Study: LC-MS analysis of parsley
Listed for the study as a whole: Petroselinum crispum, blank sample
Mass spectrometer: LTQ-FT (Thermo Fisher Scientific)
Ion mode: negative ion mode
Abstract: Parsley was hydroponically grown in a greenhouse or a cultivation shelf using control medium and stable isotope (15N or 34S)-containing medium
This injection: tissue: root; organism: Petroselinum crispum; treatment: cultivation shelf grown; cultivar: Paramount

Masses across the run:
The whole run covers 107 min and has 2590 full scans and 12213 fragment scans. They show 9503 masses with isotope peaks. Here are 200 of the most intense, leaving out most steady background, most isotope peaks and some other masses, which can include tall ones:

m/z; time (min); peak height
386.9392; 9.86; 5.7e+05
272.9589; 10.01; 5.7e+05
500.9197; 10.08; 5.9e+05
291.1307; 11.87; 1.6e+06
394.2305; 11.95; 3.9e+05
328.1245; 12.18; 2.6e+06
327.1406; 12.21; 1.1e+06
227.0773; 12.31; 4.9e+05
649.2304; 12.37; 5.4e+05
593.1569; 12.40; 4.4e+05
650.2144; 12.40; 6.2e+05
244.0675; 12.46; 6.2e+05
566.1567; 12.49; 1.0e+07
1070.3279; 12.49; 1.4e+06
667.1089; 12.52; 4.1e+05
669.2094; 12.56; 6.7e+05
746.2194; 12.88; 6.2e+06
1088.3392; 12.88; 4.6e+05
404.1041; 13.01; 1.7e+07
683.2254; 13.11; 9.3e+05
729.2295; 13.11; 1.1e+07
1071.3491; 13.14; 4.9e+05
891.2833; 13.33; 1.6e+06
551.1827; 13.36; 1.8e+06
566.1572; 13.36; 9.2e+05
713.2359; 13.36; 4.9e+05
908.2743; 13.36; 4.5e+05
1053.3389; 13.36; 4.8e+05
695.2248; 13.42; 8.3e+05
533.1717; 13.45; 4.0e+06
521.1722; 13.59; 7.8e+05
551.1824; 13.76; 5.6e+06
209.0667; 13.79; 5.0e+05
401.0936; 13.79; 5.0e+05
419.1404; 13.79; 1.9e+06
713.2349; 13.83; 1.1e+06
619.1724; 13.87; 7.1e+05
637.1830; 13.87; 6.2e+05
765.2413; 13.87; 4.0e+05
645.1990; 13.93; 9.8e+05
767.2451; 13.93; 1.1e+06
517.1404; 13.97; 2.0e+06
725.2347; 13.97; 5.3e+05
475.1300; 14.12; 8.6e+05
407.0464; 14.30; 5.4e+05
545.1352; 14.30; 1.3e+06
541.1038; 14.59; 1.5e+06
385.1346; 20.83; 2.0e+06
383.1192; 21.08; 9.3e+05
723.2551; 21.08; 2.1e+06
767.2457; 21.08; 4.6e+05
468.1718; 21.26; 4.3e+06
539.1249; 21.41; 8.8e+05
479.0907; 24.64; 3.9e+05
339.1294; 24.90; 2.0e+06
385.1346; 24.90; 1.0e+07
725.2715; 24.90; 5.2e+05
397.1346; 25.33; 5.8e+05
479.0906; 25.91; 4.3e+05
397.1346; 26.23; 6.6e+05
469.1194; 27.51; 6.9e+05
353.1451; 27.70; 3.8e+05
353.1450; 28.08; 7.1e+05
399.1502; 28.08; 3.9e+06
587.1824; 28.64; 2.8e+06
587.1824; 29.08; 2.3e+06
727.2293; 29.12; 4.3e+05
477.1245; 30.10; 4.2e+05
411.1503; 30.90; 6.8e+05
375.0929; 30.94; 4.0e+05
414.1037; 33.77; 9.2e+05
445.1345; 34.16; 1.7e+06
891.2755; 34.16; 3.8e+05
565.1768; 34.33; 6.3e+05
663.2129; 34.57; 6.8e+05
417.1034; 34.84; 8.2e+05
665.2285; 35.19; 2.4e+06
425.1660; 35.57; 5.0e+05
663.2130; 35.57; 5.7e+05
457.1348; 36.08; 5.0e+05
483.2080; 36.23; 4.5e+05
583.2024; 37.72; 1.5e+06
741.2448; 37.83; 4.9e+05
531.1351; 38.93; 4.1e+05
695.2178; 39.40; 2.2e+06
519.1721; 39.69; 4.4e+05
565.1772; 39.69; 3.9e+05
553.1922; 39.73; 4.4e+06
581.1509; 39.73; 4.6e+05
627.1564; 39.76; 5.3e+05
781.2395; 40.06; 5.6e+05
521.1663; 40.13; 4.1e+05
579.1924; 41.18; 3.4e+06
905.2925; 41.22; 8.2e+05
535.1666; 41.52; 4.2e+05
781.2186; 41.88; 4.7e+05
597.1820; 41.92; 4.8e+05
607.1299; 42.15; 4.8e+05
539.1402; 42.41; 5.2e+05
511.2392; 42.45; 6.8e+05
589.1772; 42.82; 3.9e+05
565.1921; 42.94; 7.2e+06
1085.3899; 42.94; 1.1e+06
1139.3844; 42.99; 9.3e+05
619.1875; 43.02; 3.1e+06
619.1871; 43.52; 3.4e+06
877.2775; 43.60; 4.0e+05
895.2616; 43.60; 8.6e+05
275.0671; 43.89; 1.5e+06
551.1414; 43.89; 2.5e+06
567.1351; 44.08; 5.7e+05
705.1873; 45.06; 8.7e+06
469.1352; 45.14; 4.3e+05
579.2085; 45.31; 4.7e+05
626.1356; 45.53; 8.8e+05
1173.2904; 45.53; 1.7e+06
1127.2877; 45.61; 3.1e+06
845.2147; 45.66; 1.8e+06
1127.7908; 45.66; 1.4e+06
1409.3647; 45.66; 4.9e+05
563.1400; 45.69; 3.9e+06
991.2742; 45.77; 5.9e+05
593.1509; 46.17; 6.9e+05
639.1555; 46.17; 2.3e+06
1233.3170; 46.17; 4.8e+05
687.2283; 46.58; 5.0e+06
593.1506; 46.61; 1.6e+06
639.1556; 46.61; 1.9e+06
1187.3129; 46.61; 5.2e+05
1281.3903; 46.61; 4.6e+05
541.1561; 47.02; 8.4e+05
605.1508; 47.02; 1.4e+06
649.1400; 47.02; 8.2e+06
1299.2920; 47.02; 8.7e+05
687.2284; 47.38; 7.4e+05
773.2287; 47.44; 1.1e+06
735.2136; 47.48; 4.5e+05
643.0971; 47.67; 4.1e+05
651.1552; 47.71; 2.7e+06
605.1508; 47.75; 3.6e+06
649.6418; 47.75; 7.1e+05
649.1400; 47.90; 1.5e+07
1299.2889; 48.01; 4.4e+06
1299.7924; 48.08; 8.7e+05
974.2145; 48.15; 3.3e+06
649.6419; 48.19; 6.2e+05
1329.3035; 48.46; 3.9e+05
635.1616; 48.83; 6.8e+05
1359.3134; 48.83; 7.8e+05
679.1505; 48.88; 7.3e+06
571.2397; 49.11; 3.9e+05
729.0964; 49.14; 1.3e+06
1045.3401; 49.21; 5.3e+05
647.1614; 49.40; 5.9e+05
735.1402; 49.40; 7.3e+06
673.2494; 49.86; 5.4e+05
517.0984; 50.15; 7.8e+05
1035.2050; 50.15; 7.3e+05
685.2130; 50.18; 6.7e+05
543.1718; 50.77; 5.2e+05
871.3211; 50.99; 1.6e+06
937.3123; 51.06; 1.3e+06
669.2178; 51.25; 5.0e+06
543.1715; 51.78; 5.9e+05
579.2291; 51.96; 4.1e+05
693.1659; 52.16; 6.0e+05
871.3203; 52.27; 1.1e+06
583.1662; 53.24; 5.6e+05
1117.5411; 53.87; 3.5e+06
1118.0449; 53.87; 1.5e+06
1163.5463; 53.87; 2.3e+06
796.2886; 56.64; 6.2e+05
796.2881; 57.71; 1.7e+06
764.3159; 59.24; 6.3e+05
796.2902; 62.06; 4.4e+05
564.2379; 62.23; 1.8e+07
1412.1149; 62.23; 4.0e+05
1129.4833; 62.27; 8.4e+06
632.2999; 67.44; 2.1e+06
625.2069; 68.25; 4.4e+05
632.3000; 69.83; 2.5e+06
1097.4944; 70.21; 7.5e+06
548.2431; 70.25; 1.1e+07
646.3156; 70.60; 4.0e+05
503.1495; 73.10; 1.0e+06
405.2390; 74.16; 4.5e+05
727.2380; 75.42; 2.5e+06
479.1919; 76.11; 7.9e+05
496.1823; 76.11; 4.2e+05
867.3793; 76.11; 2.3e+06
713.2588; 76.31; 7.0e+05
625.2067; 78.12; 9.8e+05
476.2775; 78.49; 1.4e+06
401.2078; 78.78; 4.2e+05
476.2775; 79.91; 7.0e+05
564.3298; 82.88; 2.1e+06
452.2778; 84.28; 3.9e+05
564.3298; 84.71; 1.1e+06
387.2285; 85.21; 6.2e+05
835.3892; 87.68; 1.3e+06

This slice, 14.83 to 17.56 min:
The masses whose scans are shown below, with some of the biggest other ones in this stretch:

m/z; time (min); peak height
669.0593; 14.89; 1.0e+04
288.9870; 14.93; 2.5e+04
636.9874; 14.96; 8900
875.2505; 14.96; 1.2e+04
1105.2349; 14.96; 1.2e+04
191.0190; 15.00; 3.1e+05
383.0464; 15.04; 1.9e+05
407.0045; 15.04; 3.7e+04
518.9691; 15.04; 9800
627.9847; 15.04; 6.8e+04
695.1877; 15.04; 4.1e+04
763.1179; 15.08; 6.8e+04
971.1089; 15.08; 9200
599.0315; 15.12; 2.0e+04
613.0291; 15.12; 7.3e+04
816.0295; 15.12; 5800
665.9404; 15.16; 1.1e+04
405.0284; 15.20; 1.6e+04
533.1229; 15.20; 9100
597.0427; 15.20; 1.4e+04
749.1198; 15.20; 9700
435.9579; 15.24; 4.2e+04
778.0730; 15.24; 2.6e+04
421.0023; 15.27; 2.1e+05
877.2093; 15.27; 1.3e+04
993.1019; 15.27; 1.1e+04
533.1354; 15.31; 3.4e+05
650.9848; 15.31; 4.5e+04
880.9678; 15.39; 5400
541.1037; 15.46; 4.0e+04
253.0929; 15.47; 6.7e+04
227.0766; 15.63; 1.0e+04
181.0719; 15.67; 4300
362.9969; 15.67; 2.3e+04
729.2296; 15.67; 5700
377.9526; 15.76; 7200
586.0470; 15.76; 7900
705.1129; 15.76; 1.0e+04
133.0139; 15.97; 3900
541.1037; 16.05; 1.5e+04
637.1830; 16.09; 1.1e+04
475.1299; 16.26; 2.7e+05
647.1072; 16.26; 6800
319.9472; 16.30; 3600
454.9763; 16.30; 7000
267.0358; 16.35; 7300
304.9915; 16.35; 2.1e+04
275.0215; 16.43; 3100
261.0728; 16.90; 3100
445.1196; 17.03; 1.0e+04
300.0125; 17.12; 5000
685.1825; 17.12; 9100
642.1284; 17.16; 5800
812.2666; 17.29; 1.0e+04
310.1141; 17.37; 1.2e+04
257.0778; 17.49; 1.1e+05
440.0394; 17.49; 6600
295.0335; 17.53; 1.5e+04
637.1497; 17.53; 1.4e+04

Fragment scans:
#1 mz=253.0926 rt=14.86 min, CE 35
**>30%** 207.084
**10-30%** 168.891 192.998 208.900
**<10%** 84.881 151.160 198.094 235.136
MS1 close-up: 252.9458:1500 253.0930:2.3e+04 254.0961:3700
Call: Ion formula probably C9H17O8-.

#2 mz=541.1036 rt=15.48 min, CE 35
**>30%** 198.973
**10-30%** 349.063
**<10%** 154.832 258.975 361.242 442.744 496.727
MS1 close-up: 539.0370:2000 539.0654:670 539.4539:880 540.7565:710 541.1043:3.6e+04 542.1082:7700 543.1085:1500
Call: Likely inorganic or metal-containing ion. Confidence 0.65.

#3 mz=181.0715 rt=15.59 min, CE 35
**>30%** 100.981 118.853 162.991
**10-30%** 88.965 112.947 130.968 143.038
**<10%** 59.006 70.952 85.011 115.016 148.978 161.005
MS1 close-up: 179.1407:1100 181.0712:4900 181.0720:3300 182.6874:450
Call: Ion formula probably C6H13O6-. Much of the strong signal is not assigned to this ion.

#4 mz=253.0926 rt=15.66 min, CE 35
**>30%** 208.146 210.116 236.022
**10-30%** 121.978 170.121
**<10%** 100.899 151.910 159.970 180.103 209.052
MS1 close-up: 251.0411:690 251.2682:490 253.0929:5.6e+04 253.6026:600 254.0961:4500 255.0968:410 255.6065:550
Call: Ion formula probably C9H17O8-. Much of the strong signal is not assigned to this ion.

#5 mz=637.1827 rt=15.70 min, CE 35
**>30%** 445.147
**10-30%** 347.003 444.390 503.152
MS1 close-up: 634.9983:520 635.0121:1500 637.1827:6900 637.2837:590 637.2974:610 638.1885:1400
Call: Ranked ion formulas (unconfirmed): C35H29N2O10-, score 0.17.

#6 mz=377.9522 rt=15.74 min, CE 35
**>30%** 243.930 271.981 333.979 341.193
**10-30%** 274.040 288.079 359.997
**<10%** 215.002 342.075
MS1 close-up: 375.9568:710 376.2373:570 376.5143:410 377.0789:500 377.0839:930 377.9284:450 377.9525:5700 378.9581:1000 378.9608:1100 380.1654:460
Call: Ranked ion formulas (unconfirmed): C12H9ClNO7S2-, score 0.13.

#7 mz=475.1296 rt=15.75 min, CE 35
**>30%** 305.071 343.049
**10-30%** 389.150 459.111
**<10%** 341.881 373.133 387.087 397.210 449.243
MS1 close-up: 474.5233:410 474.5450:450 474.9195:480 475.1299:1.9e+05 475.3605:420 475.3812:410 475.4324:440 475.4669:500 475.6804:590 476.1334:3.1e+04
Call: Ranked ion formulas (unconfirmed): C24H22F3N2O3S-, score 0.52.

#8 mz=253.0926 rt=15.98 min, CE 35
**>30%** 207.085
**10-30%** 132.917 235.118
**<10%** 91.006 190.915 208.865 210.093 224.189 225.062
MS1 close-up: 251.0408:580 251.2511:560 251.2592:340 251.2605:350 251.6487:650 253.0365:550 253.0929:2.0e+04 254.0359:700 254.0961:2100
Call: Ion formula probably C9H17O8-.

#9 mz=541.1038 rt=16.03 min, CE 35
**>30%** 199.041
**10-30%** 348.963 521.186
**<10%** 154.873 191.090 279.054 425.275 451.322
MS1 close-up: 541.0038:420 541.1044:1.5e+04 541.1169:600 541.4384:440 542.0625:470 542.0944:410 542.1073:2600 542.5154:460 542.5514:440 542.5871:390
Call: Ion C27H20F3N2O5S-, likely [M-H]- of C27H21F3N2O5S; structure open. Confidence 0.71.
Candidates for C27H21F3N2O5S [M-H]-, with the chance of each:
- elismetrep, O=C(O)c1ccc(S(=O)(=O)N(Cc2ccc(OC(F)(F)F)cc2)c2ncc3ccccc3c2C2CC2)cc1: 0.49
- not listed: 0.51

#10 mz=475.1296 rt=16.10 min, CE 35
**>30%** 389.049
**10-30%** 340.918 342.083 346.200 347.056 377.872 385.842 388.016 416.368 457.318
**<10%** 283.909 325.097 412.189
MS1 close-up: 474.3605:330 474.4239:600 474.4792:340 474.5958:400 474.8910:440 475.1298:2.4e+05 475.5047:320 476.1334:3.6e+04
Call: Ranked ion formulas (unconfirmed): C27H24FN2OS2-, score 0.10.

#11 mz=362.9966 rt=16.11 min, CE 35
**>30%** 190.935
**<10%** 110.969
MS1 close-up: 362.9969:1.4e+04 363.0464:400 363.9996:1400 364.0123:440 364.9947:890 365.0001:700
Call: Likely inorganic or metal-containing ion. Confidence 0.65.

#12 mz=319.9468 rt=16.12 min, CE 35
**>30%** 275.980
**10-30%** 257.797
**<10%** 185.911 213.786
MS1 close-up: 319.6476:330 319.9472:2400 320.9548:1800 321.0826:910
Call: Likely inorganic or metal-containing ion. Confidence 0.65.

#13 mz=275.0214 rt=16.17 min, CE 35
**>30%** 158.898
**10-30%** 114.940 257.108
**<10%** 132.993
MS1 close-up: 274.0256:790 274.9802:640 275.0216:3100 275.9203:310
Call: Likely inorganic or metal-containing ion. Confidence 0.65.

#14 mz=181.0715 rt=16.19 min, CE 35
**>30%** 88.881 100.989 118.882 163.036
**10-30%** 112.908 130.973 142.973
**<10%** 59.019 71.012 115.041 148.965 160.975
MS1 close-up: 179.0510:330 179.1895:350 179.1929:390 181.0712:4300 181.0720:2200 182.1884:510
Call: Ion formula probably C6H13O6-. Much of the strong signal is not assigned to this ion.

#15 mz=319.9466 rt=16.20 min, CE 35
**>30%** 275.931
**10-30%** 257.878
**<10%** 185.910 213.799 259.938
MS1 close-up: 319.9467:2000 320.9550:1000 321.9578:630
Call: Likely inorganic or metal-containing ion. Confidence 0.65.

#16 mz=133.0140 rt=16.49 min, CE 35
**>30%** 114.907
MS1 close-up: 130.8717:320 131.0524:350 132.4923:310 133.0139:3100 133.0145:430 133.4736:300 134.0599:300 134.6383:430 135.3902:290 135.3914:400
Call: Ion formula probably C4H5O5-. Much of the strong signal is not assigned to this ion.

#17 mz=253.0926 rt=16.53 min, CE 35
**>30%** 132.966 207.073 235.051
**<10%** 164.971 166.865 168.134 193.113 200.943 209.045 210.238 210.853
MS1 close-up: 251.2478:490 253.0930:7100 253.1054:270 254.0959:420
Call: Composition C9H17O8-; not identified further. This scan alone may not settle the call. Much of the strong signal is not assigned to this ion.

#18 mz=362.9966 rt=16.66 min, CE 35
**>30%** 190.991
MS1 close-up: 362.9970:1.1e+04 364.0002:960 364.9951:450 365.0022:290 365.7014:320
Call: Likely inorganic or metal-containing ion. This scan alone may not settle the call. Confidence 0.78.

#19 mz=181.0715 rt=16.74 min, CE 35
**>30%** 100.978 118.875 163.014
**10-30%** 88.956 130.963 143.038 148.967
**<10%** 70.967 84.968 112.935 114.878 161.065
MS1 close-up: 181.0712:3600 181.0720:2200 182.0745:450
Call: Composition C6H13O6-; not identified further. This scan alone may not settle the call. Much of the strong signal is not assigned to this ion.

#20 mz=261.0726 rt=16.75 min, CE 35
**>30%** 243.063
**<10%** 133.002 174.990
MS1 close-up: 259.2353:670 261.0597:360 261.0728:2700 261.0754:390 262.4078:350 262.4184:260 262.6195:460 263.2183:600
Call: Losses from the precursor: H2O to 243.063. Ranked ion formulas (unconfirmed): C9H13N2O7-, score 0.93. The first would be C9H14N2O7 as [M-H]-.

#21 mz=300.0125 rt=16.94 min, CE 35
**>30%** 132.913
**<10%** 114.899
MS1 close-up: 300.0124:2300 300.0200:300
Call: Likely inorganic or metal-containing ion. Confidence 0.65.

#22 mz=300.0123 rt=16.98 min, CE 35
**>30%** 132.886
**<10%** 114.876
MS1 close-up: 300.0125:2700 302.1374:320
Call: Likely inorganic or metal-containing ion. Confidence 0.65.

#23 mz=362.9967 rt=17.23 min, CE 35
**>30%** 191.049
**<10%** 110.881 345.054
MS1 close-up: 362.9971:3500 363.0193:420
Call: Ranked ion formulas (unconfirmed): C11H11N2O8S2-, score 0.34.

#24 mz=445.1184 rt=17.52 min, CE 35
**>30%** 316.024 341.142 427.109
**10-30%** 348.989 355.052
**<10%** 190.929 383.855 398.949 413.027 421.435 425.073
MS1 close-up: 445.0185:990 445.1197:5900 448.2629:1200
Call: Losses from the precursor: H2O to 427.109. Ranked ion formulas (unconfirmed): C23H20F3N2O2S-, score 0.43.

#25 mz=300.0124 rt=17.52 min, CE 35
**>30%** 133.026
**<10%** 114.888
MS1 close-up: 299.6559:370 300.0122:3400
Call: Ranked ion formulas (unconfirmed): C10H10N3O4S2-, score 0.12.

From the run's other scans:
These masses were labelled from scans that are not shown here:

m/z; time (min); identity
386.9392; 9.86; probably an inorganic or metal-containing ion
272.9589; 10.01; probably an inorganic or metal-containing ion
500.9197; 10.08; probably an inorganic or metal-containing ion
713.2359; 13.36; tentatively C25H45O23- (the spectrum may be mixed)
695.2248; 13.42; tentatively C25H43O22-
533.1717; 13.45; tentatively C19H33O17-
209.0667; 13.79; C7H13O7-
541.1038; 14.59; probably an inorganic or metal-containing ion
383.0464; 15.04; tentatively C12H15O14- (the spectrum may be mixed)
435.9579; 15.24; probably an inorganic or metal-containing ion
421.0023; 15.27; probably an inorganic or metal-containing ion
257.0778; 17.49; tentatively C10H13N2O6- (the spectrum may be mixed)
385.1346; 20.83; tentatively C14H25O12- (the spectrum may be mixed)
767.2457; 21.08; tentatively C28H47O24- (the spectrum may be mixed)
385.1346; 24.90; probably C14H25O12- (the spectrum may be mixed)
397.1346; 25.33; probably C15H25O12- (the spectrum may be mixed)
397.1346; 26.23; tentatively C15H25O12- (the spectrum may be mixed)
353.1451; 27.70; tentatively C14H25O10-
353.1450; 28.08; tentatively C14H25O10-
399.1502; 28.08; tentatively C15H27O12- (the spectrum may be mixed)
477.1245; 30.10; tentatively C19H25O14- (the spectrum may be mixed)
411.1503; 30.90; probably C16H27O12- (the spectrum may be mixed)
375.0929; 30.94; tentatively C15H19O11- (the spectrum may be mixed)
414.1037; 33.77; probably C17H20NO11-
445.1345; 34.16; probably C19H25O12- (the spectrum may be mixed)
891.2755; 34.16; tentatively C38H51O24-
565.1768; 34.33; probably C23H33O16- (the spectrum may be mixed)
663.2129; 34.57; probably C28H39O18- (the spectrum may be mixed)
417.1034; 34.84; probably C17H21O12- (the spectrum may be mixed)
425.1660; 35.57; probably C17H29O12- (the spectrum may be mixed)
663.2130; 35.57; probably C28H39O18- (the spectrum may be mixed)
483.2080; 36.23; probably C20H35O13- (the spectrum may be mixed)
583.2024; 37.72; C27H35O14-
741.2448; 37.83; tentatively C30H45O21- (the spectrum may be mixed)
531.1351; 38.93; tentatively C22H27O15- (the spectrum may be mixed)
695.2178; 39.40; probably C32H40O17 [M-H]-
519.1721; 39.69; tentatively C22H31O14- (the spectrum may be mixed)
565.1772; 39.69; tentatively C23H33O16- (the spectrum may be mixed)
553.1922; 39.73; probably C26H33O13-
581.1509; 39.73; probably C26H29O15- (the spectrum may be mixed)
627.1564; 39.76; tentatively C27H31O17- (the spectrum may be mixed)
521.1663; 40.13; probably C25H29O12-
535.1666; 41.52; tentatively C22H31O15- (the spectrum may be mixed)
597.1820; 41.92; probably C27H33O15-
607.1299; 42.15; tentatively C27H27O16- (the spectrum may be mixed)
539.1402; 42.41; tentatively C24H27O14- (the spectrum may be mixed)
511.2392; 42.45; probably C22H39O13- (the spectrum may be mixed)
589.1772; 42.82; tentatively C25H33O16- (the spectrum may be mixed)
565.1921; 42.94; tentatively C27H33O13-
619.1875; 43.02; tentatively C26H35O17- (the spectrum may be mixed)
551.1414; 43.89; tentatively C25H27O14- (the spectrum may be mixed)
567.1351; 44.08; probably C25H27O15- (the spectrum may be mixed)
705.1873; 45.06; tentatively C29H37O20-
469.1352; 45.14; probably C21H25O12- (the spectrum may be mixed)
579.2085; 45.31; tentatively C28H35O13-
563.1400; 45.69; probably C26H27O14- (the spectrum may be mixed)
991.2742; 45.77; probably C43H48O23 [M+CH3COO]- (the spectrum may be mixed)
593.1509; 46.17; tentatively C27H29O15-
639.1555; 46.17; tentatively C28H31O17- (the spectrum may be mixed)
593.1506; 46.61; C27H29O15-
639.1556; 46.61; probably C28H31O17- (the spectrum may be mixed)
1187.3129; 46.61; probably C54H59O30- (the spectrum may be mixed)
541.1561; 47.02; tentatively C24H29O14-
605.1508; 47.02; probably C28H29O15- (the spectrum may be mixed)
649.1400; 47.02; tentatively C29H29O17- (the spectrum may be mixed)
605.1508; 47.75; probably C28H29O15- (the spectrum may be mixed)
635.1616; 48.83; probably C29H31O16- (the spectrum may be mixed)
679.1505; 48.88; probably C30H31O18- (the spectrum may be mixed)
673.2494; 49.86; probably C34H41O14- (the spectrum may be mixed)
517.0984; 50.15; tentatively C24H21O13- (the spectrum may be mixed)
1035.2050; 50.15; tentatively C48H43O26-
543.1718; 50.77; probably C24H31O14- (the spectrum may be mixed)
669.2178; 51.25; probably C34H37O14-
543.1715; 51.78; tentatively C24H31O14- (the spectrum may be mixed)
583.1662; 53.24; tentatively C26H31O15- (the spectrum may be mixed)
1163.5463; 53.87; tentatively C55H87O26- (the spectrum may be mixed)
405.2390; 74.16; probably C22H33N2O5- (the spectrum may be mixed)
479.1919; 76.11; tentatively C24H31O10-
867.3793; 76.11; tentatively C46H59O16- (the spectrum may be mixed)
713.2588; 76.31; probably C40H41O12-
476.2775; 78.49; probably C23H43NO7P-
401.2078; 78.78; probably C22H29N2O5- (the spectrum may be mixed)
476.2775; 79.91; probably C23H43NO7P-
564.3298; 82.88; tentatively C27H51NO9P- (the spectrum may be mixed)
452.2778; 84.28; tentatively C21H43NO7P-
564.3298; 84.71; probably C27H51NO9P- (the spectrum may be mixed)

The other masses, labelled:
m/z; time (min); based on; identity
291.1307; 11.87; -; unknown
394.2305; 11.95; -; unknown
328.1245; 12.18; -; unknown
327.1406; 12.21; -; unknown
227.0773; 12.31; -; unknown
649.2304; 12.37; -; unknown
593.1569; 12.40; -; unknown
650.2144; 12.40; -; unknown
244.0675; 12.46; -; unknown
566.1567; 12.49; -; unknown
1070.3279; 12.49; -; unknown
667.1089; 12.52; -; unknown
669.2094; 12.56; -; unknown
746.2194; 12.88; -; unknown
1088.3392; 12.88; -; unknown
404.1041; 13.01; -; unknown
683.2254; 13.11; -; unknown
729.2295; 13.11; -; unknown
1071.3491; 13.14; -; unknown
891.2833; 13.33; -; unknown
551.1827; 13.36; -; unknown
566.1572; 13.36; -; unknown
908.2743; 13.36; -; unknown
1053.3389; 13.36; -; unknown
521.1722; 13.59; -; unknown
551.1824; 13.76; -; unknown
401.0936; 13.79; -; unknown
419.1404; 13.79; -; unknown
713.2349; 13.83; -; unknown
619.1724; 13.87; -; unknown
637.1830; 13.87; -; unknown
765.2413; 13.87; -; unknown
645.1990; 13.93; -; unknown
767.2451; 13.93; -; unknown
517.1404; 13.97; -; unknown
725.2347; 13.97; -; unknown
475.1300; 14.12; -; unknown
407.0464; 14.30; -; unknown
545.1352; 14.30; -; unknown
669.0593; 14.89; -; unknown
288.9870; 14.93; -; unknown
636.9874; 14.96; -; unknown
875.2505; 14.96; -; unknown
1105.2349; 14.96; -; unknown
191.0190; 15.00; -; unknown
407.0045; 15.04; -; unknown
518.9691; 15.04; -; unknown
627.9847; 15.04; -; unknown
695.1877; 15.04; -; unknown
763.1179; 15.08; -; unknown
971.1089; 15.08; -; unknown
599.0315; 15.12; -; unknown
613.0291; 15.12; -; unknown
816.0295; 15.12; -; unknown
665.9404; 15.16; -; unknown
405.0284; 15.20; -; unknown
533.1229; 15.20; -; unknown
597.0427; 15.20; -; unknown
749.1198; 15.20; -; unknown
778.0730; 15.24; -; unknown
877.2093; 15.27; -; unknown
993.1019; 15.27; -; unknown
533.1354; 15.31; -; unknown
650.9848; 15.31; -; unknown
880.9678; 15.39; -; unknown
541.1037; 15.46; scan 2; probably an inorganic or metal-containing ion
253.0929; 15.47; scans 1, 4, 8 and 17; tentatively C9H17O8-
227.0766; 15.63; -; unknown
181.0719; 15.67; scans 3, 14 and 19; tentatively C6H13O6- (the spectrum may be mixed)
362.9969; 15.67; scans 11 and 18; probably an inorganic or metal-containing ion
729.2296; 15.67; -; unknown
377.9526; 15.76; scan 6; unknown
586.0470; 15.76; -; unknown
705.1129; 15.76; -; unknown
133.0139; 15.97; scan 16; tentatively C4H5O5- (the spectrum may be mixed)
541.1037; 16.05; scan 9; probably C27H21F3N2O5S [M-H]-
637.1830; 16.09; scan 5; unknown
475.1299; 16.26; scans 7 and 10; unknown
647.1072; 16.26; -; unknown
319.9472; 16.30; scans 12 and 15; probably an inorganic or metal-containing ion
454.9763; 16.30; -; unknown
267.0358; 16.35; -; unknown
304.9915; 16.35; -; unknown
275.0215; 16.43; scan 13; probably an inorganic or metal-containing ion
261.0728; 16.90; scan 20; unknown
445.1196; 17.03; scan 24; unknown
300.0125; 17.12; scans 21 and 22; probably an inorganic or metal-containing ion
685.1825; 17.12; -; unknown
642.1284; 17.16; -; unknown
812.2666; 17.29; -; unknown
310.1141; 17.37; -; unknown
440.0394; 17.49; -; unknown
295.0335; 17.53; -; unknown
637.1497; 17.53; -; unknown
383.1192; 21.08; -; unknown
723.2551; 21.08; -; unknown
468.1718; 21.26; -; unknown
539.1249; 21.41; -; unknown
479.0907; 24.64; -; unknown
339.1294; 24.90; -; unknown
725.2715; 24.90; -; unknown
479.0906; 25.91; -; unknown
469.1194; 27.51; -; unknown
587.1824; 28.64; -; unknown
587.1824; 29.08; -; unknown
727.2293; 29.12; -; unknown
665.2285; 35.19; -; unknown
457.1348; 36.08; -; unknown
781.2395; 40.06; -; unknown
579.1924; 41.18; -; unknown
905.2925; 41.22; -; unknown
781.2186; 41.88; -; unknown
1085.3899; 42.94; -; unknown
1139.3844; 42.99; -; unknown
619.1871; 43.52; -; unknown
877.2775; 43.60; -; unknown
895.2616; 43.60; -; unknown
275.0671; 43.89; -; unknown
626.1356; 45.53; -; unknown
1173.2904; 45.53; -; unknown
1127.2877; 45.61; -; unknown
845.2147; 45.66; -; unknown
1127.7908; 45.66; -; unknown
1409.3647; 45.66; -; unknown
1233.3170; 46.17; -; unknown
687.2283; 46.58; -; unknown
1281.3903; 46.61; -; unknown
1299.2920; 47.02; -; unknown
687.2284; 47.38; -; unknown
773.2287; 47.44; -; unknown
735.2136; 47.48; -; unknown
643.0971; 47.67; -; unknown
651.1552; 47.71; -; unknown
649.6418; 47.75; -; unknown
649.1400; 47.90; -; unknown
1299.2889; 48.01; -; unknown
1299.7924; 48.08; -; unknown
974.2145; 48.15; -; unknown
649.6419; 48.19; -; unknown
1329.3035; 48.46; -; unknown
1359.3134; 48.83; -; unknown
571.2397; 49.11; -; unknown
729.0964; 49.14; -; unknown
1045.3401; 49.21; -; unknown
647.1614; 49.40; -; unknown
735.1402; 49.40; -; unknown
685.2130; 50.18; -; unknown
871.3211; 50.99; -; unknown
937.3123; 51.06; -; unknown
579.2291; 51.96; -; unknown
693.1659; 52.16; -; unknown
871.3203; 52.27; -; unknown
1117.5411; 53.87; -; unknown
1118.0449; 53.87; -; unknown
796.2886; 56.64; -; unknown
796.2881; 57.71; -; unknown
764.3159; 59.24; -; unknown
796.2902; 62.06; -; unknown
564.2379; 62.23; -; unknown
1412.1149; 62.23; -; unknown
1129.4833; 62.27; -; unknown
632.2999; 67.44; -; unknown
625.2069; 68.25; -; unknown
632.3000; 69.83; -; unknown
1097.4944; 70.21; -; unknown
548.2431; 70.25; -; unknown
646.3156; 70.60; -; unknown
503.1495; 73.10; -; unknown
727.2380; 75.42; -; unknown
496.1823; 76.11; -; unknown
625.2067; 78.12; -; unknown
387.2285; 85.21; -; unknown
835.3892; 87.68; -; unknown